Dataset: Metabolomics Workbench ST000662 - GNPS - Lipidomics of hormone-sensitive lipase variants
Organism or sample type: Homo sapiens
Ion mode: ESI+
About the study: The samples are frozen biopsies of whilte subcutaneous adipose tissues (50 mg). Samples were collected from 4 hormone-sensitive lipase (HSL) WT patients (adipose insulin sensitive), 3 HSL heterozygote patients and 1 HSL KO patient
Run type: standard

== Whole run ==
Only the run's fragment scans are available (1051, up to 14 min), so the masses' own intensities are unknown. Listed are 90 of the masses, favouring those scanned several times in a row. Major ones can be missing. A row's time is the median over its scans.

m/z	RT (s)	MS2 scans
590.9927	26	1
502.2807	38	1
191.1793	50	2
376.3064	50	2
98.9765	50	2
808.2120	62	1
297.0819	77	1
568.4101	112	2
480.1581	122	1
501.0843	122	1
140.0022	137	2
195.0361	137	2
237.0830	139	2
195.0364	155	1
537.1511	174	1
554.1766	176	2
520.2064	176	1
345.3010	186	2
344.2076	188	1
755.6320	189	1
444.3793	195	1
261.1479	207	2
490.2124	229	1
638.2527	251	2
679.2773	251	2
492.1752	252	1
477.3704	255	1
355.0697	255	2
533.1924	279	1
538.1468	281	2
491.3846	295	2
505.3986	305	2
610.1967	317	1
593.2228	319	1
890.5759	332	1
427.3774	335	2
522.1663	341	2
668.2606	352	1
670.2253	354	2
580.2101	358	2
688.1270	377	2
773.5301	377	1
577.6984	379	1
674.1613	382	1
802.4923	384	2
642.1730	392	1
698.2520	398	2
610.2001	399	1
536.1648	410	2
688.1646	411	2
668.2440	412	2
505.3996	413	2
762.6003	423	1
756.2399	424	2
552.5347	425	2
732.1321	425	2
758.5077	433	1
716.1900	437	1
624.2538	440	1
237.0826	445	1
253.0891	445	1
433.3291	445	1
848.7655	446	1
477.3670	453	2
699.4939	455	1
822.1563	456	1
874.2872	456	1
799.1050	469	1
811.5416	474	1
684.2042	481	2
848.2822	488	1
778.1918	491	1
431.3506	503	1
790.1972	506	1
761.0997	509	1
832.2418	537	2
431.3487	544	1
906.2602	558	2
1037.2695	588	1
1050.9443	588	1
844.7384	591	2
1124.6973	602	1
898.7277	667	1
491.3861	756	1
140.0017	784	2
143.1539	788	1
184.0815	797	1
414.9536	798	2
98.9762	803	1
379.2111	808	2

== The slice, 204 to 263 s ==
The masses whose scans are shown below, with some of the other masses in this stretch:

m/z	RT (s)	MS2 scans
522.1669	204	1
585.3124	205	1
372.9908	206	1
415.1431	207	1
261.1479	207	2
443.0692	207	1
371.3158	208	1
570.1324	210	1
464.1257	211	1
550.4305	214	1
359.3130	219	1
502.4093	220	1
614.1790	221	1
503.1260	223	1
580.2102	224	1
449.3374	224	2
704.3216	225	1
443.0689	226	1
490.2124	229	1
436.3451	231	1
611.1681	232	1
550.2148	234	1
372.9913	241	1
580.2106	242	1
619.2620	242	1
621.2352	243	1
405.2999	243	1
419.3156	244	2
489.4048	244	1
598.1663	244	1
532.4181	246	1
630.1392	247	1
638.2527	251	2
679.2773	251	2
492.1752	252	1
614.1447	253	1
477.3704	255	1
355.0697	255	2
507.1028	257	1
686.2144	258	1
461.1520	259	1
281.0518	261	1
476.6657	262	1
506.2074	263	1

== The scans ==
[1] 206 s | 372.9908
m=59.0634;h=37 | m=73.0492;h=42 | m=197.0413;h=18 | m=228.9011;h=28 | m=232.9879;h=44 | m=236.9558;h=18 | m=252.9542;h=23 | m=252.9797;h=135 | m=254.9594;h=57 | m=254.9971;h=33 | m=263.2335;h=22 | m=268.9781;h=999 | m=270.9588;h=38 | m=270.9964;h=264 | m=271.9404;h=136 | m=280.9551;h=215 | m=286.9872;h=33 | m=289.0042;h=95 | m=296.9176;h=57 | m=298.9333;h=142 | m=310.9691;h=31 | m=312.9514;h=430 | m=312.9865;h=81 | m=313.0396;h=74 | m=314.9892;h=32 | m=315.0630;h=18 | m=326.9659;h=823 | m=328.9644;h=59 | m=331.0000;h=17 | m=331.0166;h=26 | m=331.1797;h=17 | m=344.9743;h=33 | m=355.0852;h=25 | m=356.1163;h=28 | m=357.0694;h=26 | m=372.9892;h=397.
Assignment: Reads as inorganic or metal-containing ion. Confidence 0.80.

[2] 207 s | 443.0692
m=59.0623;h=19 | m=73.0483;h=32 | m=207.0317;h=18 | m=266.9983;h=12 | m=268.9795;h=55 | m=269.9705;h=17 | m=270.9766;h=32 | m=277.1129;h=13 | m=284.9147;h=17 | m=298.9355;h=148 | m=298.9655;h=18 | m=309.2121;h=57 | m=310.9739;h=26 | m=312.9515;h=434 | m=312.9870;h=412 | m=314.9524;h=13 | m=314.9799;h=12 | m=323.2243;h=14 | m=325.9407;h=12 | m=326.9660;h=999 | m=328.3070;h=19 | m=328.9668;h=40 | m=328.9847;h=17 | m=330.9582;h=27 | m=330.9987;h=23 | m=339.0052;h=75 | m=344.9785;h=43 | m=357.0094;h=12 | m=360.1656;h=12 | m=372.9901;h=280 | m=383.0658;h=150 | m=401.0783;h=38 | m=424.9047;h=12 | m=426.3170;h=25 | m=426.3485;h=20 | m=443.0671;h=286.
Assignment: Reads as inorganic or metal-containing ion. Confidence 0.80.

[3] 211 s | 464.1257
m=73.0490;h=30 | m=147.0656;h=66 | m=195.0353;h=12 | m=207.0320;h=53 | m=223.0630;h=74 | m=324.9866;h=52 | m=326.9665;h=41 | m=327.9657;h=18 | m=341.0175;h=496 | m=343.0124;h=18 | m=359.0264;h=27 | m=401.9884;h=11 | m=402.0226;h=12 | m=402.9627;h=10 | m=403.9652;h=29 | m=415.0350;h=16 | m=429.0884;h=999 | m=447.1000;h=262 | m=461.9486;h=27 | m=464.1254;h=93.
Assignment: Reads as siloxane background ion. Confidence 0.95.

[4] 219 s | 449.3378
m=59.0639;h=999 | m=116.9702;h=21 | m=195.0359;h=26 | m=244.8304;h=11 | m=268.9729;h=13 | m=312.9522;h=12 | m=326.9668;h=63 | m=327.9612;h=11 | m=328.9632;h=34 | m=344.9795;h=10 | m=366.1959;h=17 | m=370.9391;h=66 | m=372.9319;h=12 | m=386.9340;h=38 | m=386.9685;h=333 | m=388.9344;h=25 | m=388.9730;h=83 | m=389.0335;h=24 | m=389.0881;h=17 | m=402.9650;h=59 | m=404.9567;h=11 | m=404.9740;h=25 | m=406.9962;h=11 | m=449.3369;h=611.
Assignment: Best ion formula, uncertain: C29H46NaO2+. Another ion of the same compound would help confirm this. Much of the strong signal is not assigned to this ion.

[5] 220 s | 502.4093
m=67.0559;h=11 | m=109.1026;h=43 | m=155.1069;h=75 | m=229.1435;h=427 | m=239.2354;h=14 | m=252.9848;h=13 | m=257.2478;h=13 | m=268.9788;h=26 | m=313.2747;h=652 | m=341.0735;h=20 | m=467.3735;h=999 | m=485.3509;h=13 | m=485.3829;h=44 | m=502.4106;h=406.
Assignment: Composition C28H56NO6+; not identified further. Confidence 1.00. Likely class: Glycerolipids.
Annotated peaks:
109.1026 C8H13+
155.1069 C9H15O2+
229.1435 C12H21O4+
313.2747 C19H37O3+ (C9H19NO3 lost)
467.3735 C28H51O5+ (H2O + NH3 lost)
485.3829 C28H53O6+ (NH3 lost)
502.4106 C28H56NO6+ precursor

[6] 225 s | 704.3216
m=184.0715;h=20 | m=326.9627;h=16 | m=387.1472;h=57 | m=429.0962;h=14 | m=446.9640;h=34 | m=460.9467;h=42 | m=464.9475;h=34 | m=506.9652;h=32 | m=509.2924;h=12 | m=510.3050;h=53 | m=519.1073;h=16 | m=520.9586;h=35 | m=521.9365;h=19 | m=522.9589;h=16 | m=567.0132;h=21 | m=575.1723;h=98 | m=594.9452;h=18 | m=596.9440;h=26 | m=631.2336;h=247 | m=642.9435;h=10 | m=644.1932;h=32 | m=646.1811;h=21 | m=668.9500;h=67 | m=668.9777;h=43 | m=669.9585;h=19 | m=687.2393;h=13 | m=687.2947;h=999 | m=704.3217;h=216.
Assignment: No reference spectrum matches. Formula candidates: C43H46NO8+, score 0.42; C38H46N3O10+, score 0.11. Precursor loses NH3 to 687.2947.

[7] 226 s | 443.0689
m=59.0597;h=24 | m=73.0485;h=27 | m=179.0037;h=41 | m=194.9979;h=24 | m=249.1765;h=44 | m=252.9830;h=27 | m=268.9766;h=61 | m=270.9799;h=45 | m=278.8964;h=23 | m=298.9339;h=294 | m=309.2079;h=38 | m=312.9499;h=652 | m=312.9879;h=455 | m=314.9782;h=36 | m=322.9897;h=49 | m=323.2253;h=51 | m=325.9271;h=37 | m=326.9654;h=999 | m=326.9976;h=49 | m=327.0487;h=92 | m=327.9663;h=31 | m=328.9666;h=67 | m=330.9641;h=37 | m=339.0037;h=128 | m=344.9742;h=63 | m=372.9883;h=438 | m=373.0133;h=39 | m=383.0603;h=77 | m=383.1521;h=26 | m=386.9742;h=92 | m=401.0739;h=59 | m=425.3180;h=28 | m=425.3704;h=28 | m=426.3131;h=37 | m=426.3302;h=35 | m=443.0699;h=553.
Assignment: Reads as inorganic or metal-containing ion. Confidence 0.80.

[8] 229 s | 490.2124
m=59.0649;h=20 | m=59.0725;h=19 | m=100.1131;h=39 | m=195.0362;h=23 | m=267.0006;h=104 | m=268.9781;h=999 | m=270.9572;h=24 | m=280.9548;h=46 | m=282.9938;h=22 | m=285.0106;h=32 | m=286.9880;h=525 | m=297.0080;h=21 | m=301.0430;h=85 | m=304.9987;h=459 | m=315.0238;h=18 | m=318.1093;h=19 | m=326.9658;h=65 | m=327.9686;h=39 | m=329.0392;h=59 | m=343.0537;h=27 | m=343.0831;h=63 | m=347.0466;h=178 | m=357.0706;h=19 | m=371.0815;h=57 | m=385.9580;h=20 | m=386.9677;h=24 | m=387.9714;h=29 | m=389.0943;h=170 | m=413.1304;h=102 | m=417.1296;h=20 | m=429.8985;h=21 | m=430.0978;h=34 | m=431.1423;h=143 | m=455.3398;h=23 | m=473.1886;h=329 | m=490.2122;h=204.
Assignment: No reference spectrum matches. Formula: undetermined. Precursor loses NH3 to 473.1886, C3H9N to 431.1423.

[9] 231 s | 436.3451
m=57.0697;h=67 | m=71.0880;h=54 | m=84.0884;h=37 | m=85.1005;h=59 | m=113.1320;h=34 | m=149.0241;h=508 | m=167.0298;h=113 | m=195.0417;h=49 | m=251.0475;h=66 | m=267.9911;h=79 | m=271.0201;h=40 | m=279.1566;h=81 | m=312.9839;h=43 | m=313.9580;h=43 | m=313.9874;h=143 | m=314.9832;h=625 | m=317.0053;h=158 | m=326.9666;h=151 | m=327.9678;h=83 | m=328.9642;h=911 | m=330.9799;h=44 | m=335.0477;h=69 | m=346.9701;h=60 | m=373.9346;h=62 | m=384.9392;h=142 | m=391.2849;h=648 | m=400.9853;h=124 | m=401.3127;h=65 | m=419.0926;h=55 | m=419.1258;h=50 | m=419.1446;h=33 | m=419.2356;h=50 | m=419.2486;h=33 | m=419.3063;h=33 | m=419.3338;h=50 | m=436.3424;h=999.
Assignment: Composition C26H46NO4+; not identified further. This scan alone may not settle the call.

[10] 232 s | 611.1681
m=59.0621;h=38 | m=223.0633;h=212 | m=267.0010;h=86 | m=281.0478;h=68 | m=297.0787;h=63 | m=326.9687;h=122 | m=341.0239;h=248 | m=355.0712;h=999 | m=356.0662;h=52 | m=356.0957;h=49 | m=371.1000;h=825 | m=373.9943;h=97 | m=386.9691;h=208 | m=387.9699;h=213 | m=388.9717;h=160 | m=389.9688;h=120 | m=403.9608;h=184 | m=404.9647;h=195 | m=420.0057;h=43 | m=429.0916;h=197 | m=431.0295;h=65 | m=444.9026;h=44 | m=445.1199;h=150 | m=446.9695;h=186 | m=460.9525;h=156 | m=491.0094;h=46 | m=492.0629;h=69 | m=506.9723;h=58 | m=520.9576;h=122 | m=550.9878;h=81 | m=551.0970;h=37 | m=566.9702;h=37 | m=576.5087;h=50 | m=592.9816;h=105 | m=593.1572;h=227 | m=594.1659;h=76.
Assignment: Best ion formula, uncertain: C21H28N10O10P+. The call may need more than this one scan. Confidence 0.62.
Annotated peaks:
492.0629 C17H15N7O9P+ (C4H13N3O lost)
593.1572 C21H26N10O9P+ (H2O lost)

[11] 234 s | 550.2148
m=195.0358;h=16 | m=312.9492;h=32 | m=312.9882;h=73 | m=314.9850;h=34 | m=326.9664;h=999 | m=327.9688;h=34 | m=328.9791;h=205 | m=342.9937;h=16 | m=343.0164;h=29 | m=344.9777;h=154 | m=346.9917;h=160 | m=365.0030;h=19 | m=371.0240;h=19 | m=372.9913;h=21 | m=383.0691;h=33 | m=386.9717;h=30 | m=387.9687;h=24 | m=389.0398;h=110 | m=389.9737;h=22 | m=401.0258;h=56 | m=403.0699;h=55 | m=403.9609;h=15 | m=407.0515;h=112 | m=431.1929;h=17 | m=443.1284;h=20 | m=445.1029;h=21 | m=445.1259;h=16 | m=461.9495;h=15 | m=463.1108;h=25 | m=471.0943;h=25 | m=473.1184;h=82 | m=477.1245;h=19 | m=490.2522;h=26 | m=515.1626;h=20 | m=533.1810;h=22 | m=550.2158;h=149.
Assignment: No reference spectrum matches. Formula: undetermined.

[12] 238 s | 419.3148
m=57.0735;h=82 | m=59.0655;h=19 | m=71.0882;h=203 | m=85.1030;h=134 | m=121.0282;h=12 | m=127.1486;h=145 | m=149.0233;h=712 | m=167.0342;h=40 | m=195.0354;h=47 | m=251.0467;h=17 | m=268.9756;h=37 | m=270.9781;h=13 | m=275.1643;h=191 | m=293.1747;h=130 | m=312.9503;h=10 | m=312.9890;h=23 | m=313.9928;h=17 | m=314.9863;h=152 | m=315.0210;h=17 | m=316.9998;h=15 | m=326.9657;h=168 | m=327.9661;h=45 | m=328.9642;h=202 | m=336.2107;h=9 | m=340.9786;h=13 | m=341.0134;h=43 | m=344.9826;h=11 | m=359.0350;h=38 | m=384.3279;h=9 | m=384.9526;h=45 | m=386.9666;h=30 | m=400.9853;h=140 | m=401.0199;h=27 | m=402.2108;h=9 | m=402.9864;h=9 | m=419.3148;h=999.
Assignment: Composition C26H43O4+; not identified further. Another ion of the same compound would help confirm this. Confidence 0.92.
Annotated peaks:
127.1486 C9H19+
149.0233 C8H5O3+
167.0342 C8H7O4+
275.1643 C17H23O3+ (C9H20O lost)
293.1747 C17H25O4+ (C9H18 lost)
419.3148 C26H43O4+ precursor

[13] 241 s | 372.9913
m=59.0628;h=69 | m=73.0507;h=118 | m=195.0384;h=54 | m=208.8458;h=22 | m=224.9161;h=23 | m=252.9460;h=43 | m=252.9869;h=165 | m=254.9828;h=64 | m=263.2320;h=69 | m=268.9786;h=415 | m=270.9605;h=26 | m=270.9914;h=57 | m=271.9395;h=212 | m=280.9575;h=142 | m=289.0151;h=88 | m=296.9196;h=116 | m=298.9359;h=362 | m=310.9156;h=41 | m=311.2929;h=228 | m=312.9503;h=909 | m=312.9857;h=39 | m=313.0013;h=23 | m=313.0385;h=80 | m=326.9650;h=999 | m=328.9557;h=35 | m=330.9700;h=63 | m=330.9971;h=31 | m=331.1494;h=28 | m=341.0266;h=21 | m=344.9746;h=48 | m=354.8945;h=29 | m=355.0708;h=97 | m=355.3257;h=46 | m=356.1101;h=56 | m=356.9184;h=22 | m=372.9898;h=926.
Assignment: Reads as inorganic or metal-containing ion. Confidence 0.80.

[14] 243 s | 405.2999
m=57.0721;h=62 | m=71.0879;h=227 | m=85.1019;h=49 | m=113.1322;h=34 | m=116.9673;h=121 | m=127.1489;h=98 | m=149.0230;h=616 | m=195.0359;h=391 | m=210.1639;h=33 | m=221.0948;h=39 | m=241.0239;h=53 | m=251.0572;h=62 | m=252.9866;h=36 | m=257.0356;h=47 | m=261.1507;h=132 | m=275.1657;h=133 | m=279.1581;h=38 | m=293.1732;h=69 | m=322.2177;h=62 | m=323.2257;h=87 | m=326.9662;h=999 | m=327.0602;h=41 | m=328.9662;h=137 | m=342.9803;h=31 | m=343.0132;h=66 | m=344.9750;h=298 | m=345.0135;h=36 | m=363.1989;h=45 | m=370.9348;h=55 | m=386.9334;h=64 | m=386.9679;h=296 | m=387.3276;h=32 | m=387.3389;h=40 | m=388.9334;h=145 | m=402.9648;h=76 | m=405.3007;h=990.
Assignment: Best ion formula, uncertain: C25H41O4+. This scan alone may not settle the call. Much of the strong signal is not assigned to this ion.

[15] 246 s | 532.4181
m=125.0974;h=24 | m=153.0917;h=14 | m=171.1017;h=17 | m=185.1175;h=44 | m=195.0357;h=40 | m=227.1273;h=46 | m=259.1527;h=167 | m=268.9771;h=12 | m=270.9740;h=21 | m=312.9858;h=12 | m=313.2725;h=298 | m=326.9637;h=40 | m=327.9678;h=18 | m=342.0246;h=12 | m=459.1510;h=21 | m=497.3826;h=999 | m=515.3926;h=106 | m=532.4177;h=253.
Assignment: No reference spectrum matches. Formula candidates: C29H58NO7+, score 0.74. Top candidate: [M+NH4]+ of C29H54O7. Assuming C29H58NO7+: assigned product ions: 515.3926 C29H55O7+, 497.3826 C29H53O6+, 313.2725 C19H37O3+, 259.1527 C13H23O5+, 227.1273 C12H19O4+, 185.1175 C10H17O3+. Precursor loses NH3 to 515.3926, H2O + NH3 to 497.3826.

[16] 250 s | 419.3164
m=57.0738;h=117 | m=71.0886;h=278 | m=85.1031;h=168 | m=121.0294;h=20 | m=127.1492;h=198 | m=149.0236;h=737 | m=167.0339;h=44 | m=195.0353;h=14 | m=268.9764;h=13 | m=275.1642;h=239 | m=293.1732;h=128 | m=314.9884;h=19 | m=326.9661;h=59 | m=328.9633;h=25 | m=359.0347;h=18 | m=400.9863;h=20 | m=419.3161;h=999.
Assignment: Likely Diisononyl phthalate, CC(C)CCCCCCOC(=O)c1ccccc1C(=O)OCCCCCCC(C)C or a close isomer (C26H42O4, [M+H]+). Confidence 0.88. Likely class: Benzene and substituted derivatives.
Structure candidates for C26H42O4 [M+H]+, most likely first:
Diisononyl phthalate, CC(C)CCCCCCOC(=O)c1ccccc1C(=O)OCCCCCCC(C)C, p=42%
Bis(3,5,5-trimethylhexyl) phthalate, CC(CCOC(=O)c1ccccc1C(=O)OCCC(C)CC(C)(C)C)CC(C)(C)C, p=8%
not listed, p=50%
Annotated peaks:
127.1492 C9H19+
149.0236 C8H5O3+
167.0339 C8H7O4+
275.1642 C17H23O3+ (C9H20O lost)
293.1732 C17H25O4+ (C9H18 lost)
419.3161 C26H43O4+ precursor

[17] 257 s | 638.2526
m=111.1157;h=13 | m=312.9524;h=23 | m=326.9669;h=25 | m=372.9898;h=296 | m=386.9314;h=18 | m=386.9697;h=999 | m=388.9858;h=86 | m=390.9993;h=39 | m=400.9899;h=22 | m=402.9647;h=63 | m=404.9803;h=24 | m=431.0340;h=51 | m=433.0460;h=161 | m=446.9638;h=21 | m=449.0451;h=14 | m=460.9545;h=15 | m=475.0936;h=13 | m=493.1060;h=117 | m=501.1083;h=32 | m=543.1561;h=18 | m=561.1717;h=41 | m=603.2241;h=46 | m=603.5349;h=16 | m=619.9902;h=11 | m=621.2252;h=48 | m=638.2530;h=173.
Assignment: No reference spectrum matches. Formula candidates: C31H39F3N3O6S+, score 0.11.

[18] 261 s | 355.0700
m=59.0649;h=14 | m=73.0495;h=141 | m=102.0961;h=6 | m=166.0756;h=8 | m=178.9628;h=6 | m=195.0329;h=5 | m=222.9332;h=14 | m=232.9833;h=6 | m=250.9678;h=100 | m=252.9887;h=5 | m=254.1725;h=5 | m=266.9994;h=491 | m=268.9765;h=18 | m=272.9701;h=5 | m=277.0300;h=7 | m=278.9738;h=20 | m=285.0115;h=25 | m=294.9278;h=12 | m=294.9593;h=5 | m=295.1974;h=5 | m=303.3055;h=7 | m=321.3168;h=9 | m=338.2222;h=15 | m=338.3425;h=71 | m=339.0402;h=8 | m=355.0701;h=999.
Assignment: Reads as siloxane background ion. Confidence 0.95.

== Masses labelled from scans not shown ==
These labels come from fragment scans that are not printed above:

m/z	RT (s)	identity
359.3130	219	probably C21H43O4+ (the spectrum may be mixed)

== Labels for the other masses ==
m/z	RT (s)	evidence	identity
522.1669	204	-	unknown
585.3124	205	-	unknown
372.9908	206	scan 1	probably an inorganic or metal-containing ion
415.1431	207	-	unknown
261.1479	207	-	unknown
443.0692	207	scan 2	probably an inorganic or metal-containing ion
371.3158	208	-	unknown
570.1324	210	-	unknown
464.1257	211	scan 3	probably a siloxane background ion
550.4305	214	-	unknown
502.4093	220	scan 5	C28H56NO6+
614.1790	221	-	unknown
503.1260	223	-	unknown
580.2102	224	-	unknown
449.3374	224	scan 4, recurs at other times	tentatively C29H46NaO2+ (the spectrum may be mixed) (perhaps background, or a peak's tail)
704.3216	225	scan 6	unknown
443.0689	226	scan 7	probably an inorganic or metal-containing ion
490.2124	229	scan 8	unknown
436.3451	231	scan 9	probably C26H46NO4+
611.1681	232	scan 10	tentatively C21H28N10O10P+
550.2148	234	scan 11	unknown
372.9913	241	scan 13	probably an inorganic or metal-containing ion
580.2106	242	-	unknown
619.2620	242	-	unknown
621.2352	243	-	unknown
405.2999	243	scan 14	tentatively C25H41O4+ (the spectrum may be mixed)
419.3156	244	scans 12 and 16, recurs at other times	likely Diisononyl phthalate or an isomer, C26H42O4 [M+H]+, usually a lab contaminant (perhaps background, or a peak's tail)
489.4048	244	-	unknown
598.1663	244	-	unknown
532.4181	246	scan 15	unknown
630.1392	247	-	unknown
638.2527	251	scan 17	unknown
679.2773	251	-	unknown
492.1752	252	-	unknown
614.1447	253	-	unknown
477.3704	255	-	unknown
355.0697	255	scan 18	probably a siloxane background ion
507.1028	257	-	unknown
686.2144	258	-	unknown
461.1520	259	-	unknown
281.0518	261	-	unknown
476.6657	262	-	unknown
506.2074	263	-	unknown